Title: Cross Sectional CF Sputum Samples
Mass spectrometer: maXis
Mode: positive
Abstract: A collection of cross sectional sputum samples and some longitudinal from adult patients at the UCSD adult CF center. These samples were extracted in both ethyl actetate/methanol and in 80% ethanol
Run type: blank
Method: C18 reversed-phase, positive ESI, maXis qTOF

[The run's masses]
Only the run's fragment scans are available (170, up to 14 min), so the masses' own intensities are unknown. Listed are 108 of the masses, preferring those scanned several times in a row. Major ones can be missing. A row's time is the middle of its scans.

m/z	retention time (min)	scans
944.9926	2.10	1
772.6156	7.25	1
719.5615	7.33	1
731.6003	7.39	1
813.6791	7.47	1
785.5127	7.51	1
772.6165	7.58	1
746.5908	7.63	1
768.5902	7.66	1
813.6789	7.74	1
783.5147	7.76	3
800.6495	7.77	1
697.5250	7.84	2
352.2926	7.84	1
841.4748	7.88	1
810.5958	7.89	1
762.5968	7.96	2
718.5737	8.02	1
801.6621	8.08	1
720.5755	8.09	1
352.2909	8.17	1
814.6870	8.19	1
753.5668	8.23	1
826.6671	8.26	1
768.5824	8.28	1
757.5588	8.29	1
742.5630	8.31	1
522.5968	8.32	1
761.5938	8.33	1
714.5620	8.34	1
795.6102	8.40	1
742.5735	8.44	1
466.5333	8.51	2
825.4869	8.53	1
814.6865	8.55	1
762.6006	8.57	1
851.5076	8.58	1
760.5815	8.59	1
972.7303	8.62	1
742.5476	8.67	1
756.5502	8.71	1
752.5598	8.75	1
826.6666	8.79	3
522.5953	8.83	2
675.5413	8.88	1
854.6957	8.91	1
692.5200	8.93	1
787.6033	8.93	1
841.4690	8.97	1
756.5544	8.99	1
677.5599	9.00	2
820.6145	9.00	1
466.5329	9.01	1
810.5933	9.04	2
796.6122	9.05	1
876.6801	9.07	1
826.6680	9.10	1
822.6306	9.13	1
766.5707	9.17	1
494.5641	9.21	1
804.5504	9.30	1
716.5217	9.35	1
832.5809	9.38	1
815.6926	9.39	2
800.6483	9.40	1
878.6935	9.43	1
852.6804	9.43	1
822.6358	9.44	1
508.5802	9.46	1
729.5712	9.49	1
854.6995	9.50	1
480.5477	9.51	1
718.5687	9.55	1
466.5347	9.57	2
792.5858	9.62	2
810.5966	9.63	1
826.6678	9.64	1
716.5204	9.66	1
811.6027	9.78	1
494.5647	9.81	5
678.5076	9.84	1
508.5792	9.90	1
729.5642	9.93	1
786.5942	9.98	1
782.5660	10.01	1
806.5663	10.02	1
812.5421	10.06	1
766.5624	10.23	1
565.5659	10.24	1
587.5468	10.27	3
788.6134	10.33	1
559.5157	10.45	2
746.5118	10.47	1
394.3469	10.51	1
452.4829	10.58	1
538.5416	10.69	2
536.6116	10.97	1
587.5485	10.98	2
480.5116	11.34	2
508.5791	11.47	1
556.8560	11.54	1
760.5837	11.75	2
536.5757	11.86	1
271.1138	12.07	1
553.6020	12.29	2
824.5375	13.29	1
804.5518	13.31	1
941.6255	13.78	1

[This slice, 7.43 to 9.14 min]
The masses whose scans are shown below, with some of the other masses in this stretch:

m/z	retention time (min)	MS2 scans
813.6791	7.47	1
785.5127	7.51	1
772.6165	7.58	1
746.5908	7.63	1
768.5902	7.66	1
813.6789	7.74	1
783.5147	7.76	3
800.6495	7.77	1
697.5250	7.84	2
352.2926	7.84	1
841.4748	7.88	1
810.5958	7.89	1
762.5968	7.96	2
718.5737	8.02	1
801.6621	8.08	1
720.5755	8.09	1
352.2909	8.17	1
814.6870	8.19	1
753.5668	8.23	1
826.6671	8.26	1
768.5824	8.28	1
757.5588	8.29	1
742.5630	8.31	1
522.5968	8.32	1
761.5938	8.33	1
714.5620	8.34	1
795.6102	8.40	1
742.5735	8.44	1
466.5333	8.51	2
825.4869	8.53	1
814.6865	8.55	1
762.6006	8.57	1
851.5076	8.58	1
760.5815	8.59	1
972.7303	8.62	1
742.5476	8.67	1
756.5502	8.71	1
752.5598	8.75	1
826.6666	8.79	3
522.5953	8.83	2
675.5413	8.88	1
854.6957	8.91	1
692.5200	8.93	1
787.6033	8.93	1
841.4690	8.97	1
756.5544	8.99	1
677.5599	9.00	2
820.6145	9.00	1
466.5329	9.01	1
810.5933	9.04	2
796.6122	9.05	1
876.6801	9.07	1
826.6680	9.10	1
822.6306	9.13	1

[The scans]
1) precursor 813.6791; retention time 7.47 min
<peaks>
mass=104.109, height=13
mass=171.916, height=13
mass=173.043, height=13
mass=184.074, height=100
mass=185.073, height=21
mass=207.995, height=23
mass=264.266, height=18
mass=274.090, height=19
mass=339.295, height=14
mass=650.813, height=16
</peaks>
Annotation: Level 3: SM 42:2;O2 | C47H93N2O6P | [M+H]+. Sum composition; the individual chains are not resolved.

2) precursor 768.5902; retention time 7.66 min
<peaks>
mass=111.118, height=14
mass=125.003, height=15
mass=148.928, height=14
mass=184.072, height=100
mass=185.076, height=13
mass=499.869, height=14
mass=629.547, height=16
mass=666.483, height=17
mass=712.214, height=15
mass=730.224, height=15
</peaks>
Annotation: [M+H]+ of PC O-36:4, C44H82NO7P (rule-based lipid annotation).
Assigned peaks: 111.118 C8H15+ | 629.547 C41H73O4+ (loss of C3H10NO3P) | 666.483 C38H69NO6P+ (loss of C6H14O)

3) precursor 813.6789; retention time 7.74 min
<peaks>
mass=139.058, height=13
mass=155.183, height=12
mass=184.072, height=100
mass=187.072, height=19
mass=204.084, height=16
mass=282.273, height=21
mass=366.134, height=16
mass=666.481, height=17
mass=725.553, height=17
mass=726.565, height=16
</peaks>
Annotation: SM 42:2;O2, C47H93N2O6P, [M+H]+; sphingomyelin by its class-specific fragments.

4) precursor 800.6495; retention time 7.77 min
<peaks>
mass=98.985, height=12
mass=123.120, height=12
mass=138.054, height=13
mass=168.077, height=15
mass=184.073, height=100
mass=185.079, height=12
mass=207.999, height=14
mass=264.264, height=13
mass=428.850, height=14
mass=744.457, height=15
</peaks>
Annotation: Level 3: PC O-38:2 | C46H90NO7P | [M+H]+.
Assigned peaks: 138.054 C7H8NO2+ | 168.077 C5H15NO3P+ | 207.999 C5H7NO6P+

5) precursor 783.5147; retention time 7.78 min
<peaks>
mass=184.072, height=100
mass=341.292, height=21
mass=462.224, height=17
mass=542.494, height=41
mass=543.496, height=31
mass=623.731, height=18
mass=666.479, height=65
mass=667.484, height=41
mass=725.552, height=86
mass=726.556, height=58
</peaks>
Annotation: No confident match or formula.

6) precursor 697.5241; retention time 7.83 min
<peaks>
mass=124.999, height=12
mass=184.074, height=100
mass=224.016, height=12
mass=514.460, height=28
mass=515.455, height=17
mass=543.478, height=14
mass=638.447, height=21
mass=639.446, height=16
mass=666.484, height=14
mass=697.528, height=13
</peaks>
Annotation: Ion C39H74N2O6P+, likely [M+H]+ of C39H73N2O6P; structure open.
Assigned peaks: 514.460 C34H60NO2+ (loss of C5H14NO4P) | 639.446 C35H64N2O6P+ (loss of C4H10) | 666.484 C38H69NO6P+ (loss of CH5N) | 697.528 C39H74N2O6P+ (precursor)

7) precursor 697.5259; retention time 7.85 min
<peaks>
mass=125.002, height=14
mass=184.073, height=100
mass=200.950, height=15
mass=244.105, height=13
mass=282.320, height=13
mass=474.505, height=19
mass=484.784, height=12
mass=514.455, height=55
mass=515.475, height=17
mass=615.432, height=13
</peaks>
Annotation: Ion C39H74N2O6P+, likely [M+H]+ of C39H73N2O6P; structure open.
Assigned peaks: 474.505 C33H64N+

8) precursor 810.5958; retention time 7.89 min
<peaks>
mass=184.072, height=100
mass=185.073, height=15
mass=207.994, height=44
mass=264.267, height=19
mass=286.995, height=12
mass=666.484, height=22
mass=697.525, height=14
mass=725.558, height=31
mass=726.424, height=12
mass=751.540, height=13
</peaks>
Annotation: Probably PC 38:4, C46H84NO8P, as [M+H]+.
Assigned peaks: 264.267 C18H34N+ | 286.995 C10H8O8P+ | 666.484 C38H69NO6P+ (loss of C8H16O2)

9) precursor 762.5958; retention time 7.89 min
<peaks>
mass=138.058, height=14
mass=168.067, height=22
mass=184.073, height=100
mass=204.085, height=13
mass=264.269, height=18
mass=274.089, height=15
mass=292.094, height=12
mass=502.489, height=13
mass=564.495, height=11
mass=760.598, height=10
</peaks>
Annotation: A weak lead: PC 34:0, C42H84NO8P, [M+H]+. A better scan would help confirm this.
Assigned peaks: 264.269 C18H34N+ | 292.094 C11H19NO6P+ | 564.495 C35H66NO4+

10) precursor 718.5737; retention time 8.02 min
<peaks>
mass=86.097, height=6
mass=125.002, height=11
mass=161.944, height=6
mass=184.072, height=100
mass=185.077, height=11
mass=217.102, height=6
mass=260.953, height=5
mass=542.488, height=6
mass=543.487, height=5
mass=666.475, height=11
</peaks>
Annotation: Probably PC O-32:1, C40H80NO7P, as [M+H]+.
Assigned peaks: 86.097 C5H12N+ | 217.102 C17H13+ | 543.487 C33H68O3P+ (loss of C7H13NO4)

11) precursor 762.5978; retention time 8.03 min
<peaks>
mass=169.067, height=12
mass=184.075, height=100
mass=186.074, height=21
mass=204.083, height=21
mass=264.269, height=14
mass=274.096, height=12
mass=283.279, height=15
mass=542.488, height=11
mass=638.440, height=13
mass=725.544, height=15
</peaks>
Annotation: Probably PC 34:0, C42H84NO8P, as [M+H]+.
Assigned peaks: 264.269 C18H34N+ | 274.096 C12H19O5P+•

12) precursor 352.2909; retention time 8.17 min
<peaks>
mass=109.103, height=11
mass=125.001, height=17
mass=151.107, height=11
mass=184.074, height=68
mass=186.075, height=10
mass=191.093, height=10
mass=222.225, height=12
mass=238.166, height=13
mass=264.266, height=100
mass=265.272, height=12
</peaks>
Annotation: Low-mass fragments fit 151.107 C5H15N2O3+.

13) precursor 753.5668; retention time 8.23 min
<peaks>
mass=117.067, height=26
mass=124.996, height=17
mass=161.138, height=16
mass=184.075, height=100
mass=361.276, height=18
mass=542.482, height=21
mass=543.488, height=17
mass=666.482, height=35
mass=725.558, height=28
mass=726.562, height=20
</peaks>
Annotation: Best ion formula, uncertain: C43H79NO7P+. The selected precursor is its M+1 isotope peak.

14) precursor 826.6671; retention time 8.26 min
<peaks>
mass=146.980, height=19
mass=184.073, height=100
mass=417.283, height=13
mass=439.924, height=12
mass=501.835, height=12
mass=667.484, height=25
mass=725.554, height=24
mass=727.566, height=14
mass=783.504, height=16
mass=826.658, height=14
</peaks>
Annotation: Best ion formula, uncertain: C48H93NO7P+. A better scan would help confirm this.

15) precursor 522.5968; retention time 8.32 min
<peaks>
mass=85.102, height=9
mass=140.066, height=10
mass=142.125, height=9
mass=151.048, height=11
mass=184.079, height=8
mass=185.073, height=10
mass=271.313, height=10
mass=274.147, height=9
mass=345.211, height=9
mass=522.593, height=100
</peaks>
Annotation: Best ion formula, uncertain: C36H76N+. A better scan would help confirm this.

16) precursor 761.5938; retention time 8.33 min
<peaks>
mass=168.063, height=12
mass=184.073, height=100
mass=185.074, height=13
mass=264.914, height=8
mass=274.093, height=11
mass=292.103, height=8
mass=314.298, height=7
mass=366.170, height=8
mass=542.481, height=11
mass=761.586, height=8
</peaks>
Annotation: A weak lead: SM 40:5;O2, C45H83N2O6P, [M+H-H2O]+.

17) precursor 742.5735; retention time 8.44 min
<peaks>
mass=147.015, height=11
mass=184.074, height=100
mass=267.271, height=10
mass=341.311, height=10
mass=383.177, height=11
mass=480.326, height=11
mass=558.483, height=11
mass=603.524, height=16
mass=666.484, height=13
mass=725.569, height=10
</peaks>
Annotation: A weak lead: PC O-34:3, C42H80NO7P, [M+H]+.
Assigned peaks: 725.569 C42H80NO6P+•

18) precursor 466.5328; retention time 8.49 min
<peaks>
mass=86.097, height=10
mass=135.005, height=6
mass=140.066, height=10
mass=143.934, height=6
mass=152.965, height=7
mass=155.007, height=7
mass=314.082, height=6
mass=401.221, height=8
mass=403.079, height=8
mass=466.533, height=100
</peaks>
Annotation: Best ion formula, uncertain: C32H68N+. A better scan would help confirm this.

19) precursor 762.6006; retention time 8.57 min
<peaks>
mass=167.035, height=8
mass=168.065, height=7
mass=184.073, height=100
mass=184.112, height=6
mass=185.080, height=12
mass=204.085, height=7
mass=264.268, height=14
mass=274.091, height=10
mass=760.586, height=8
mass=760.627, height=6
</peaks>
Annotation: Fragments are those of a phosphatidylcholine. Mass fits PC 34:0, C42H84NO8P, as [M+H]+.
Assigned peaks: 168.065 C8H10NO3+ | 184.112 C13H14N+ | 185.080 C9H13O4+ | 264.268 C18H34N+

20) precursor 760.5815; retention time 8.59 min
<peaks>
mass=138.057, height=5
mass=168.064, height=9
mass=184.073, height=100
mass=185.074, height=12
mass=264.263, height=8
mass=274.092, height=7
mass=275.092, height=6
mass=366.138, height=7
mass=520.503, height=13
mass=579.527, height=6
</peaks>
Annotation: Level 3: PC 34:1 | C42H82NO8P | [M+H]+.
Assigned peaks: 168.064 C8H10NO3+ | 275.092 C15H15O5+

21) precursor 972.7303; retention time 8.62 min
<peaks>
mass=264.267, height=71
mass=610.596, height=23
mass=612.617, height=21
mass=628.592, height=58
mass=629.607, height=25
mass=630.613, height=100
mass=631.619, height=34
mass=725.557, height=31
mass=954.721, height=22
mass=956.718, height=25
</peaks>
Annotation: Best ion formula, uncertain: C54H102NO13+. This spectrum alone may not be enough to confirm it.

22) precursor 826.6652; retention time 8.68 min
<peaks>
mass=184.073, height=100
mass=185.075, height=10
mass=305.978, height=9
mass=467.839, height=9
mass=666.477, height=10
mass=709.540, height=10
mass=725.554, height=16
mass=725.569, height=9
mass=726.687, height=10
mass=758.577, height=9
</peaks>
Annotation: A weak lead: PC O-40:3, C48H92NO7P, [M+H]+.
Assigned peaks: 726.687 C45H93NO3P+ (loss of C3O4)

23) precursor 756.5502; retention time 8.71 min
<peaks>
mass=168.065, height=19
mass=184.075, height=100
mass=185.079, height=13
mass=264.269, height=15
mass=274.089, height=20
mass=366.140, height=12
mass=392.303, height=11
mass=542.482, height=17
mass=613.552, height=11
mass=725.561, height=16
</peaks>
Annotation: Probably PC 34:3, C42H78NO8P, as [M+H]+.
Assigned peaks: 168.065 C8H10NO3+ | 264.269 C18H34N+ | 613.552 C41H73O3+ (loss of CH6NO5P)

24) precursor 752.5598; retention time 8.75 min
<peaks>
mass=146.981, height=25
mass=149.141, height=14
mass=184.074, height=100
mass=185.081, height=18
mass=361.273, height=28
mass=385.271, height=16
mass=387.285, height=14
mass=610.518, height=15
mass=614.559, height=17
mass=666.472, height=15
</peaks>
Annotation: Best ion formula, uncertain: C43H79NO7P+.
Assigned peaks: 361.273 C23H37O3+

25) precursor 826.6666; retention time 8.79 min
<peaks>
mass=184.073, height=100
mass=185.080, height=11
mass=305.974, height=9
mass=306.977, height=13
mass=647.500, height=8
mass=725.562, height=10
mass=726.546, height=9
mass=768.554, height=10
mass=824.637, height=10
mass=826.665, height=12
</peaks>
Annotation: ether phosphatidylcholine; PC O-40:3; C48H92NO7P; [M+H]+.
Assigned peaks: 185.080 C9H13O4+ | 647.500 C36H72O7P+ (loss of C12H21N) | 726.546 C41H77NO7P+ (loss of C7H16) | 826.665 C48H93NO7P+ (precursor)

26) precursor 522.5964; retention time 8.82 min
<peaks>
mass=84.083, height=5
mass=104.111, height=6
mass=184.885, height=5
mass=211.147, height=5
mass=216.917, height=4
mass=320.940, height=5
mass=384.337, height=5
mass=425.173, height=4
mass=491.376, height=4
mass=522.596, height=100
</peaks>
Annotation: Best ion formula, uncertain: C36H76N+.

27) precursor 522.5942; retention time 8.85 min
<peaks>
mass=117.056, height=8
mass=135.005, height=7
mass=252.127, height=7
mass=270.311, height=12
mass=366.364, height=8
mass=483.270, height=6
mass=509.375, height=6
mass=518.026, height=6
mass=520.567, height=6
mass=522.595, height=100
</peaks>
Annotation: Best ion formula, uncertain: C36H76N+. A better scan would help confirm this.

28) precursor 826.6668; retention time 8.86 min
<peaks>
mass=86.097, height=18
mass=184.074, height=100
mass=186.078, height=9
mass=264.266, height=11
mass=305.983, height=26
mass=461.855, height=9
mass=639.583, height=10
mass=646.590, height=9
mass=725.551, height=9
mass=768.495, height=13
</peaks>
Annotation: Level 3: PC O-40:3 | C48H92NO7P | [M+H]+.
Assigned peaks: 86.097 C5H12N+ | 639.583 C40H80O3P+ (loss of C8H13NO4) | 725.551 C42H78O7P+ (loss of C6H15N)

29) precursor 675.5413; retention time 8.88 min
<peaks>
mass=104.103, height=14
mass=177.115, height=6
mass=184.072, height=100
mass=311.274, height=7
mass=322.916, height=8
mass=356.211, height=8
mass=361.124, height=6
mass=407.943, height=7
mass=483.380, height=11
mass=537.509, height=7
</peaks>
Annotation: sphingomyelin; SM 32:1;O2; C37H75N2O6P; [M+H]+.
Assigned peaks: 311.274 C23H35+

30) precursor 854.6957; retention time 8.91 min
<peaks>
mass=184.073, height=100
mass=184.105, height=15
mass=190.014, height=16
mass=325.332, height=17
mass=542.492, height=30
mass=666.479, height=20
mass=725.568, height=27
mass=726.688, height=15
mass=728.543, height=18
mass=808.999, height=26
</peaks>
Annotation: Lipid: PC O-42:3 (C50H96NO7P, [M+H]+).
Assigned peaks: 542.492 C36H64NO2+ | 725.568 C42H80NO6P+• | 726.688 C45H93NO3P+ (loss of C5H4O4)

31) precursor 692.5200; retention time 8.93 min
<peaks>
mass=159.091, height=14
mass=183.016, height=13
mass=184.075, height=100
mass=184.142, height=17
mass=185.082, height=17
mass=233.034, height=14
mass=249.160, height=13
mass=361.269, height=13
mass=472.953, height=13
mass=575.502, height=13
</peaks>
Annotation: Level 3: PC 29:0 | C37H74NO8P | [M+H]+. Sum composition; the individual chains are not resolved.
Assigned peaks: 183.016 C7H5NO5+• | 249.160 C12H26O3P+

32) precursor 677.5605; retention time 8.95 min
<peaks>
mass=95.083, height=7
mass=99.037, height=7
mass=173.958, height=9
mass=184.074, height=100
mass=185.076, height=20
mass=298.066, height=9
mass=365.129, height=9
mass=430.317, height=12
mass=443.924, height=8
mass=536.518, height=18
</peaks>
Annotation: [M+H]+ of SM 32:0;O2, C37H77N2O6P (rule-based lipid annotation).

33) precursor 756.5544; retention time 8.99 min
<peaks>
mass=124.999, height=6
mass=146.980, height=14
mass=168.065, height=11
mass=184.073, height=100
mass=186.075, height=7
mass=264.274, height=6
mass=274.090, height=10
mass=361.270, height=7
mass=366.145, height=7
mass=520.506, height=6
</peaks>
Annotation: Ion C42H79NO8P+, likely [M+H]+ of C42H78NO8P; structure open. Likely class: Glycerophospholipids.
Assigned peaks: 124.999 C2H6O4P+ | 168.065 C8H10NO3+ | 366.145 C18H25NO5P+ | 520.506 C34H66NO2+

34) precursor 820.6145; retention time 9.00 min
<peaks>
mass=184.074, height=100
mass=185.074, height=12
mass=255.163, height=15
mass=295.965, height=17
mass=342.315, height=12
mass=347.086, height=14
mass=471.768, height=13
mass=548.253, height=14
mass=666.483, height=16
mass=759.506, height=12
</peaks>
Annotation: A weak lead: PC O-40:6, C48H86NO7P, [M+H]+. A better scan would help confirm this.
Assigned peaks: 255.163 C17H21NO+• | 342.315 C24H40N+ | 666.483 C38H69NO6P+ (loss of C10H18O)

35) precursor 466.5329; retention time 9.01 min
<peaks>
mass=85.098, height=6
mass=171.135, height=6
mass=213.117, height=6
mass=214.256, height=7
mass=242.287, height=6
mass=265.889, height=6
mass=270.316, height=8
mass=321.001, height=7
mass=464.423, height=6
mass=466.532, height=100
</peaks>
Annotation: Best ion formula, uncertain: C32H68N+.

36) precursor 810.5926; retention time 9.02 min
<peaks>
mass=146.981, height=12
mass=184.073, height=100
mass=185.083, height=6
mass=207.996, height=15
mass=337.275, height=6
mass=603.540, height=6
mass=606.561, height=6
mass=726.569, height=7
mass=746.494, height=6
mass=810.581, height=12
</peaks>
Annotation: Best ion formula, uncertain: C44H86NNaO8P+. A better scan would help confirm this.
Assigned peaks: 146.981 C2H5NaO4P+ | 337.275 C21H37O3+

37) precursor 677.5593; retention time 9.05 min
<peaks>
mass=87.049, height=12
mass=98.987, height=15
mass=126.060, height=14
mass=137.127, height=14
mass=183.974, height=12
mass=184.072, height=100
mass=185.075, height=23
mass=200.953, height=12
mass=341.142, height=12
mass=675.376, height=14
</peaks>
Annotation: Fragments are those of a sphingomyelin. Mass fits SM 32:0;O2, C37H77N2O6P, as [M+H]+.

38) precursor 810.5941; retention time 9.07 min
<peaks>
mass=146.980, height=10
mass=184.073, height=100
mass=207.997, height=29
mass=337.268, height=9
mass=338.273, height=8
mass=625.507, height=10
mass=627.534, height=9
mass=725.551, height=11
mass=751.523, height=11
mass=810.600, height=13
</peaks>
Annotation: Best ion formula, uncertain: C46H85NO8P+. Likely class: Glycerophospholipids. A better scan would help confirm this.
Assigned peaks: 627.534 C41H71O4+ (loss of C5H14NO4P) | 751.523 C43H76O8P+ (loss of C3H9N) | 810.600 C46H85NO8P+ (precursor)

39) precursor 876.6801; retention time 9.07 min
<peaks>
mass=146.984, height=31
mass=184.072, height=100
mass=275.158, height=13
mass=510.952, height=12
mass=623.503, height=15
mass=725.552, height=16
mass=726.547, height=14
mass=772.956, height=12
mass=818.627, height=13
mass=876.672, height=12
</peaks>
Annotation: A weak lead: PC O-44:6, C52H94NO7P, [M+H]+. A better scan would help confirm this.
Assigned peaks: 146.984 C4H4O4P+ | 725.552 C42H78O7P+ (loss of C10H17N) | 726.547 C41H77NO7P+ (loss of C11H18)

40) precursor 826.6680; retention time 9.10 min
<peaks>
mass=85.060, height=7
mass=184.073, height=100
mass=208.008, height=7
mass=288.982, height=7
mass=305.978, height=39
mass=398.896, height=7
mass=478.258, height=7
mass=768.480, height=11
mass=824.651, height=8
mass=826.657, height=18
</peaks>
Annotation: A weak lead: PC O-40:3, C48H92NO7P, [M+H]+.

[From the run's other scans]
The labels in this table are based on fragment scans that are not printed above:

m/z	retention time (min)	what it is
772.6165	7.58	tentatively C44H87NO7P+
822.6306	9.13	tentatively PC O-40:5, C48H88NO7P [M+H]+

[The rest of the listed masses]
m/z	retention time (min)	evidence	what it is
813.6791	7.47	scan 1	SM 42:2;O2, C47H93N2O6P [M+H]+
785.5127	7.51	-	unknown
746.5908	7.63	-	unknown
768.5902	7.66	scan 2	PC O-36:4, C44H82NO7P [M+H]+
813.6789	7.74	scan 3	SM 42:2;O2, C47H93N2O6P [M+H]+
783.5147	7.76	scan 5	unknown
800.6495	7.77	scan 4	PC O-38:2, C46H90NO7P [M+H]+
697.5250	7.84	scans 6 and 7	probably C39H73N2O6P [M+H]+
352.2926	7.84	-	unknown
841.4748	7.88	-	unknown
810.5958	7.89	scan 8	likely PC 38:4, C46H84NO8P [M+H]+
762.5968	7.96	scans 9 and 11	likely PC 34:0, C42H84NO8P [M+H]+
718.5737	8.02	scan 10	likely PC O-32:1, C40H80NO7P [M+H]+
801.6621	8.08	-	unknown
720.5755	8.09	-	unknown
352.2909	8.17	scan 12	unknown
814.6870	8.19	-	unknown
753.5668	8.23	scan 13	perhaps an isotope peak of C43H79NO7P+
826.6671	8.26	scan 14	tentatively C48H93NO7P+
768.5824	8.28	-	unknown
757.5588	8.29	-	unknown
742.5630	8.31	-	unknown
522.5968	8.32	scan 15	tentatively C36H76N+
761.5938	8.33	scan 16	tentatively SM 40:5;O2, C45H83N2O6P [M+H-H2O]+
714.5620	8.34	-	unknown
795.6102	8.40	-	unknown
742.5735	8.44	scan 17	tentatively PC O-34:3, C42H80NO7P [M+H]+
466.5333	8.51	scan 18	tentatively C32H68N+
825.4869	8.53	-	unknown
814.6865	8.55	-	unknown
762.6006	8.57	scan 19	PC 34:0, C42H84NO8P [M+H]+
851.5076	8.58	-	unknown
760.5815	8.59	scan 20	PC 34:1, C42H82NO8P [M+H]+
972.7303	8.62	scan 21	tentatively C54H102NO13+
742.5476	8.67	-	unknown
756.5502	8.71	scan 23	likely PC 34:3, C42H78NO8P [M+H]+
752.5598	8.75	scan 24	tentatively C43H79NO7P+
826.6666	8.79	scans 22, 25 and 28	PC O-40:3, C48H92NO7P [M+H]+
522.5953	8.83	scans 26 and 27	tentatively C36H76N+
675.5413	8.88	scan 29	SM 32:1;O2, C37H75N2O6P [M+H]+
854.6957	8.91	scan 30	PC O-42:3, C50H96NO7P [M+H]+
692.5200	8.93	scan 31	PC 29:0, C37H74NO8P [M+H]+
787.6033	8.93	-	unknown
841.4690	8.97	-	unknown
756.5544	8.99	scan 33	probably C42H78NO8P [M+H]+
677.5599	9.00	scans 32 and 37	SM 32:0;O2, C37H77N2O6P [M+H]+
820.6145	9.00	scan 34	tentatively PC O-40:6, C48H86NO7P [M+H]+
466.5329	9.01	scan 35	tentatively C32H68N+
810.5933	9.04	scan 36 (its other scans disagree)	tentatively C44H86NNaO8P+
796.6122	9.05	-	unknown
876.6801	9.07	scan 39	tentatively PC O-44:6, C52H94NO7P [M+H]+
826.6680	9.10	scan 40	tentatively PC O-40:3, C48H92NO7P [M+H]+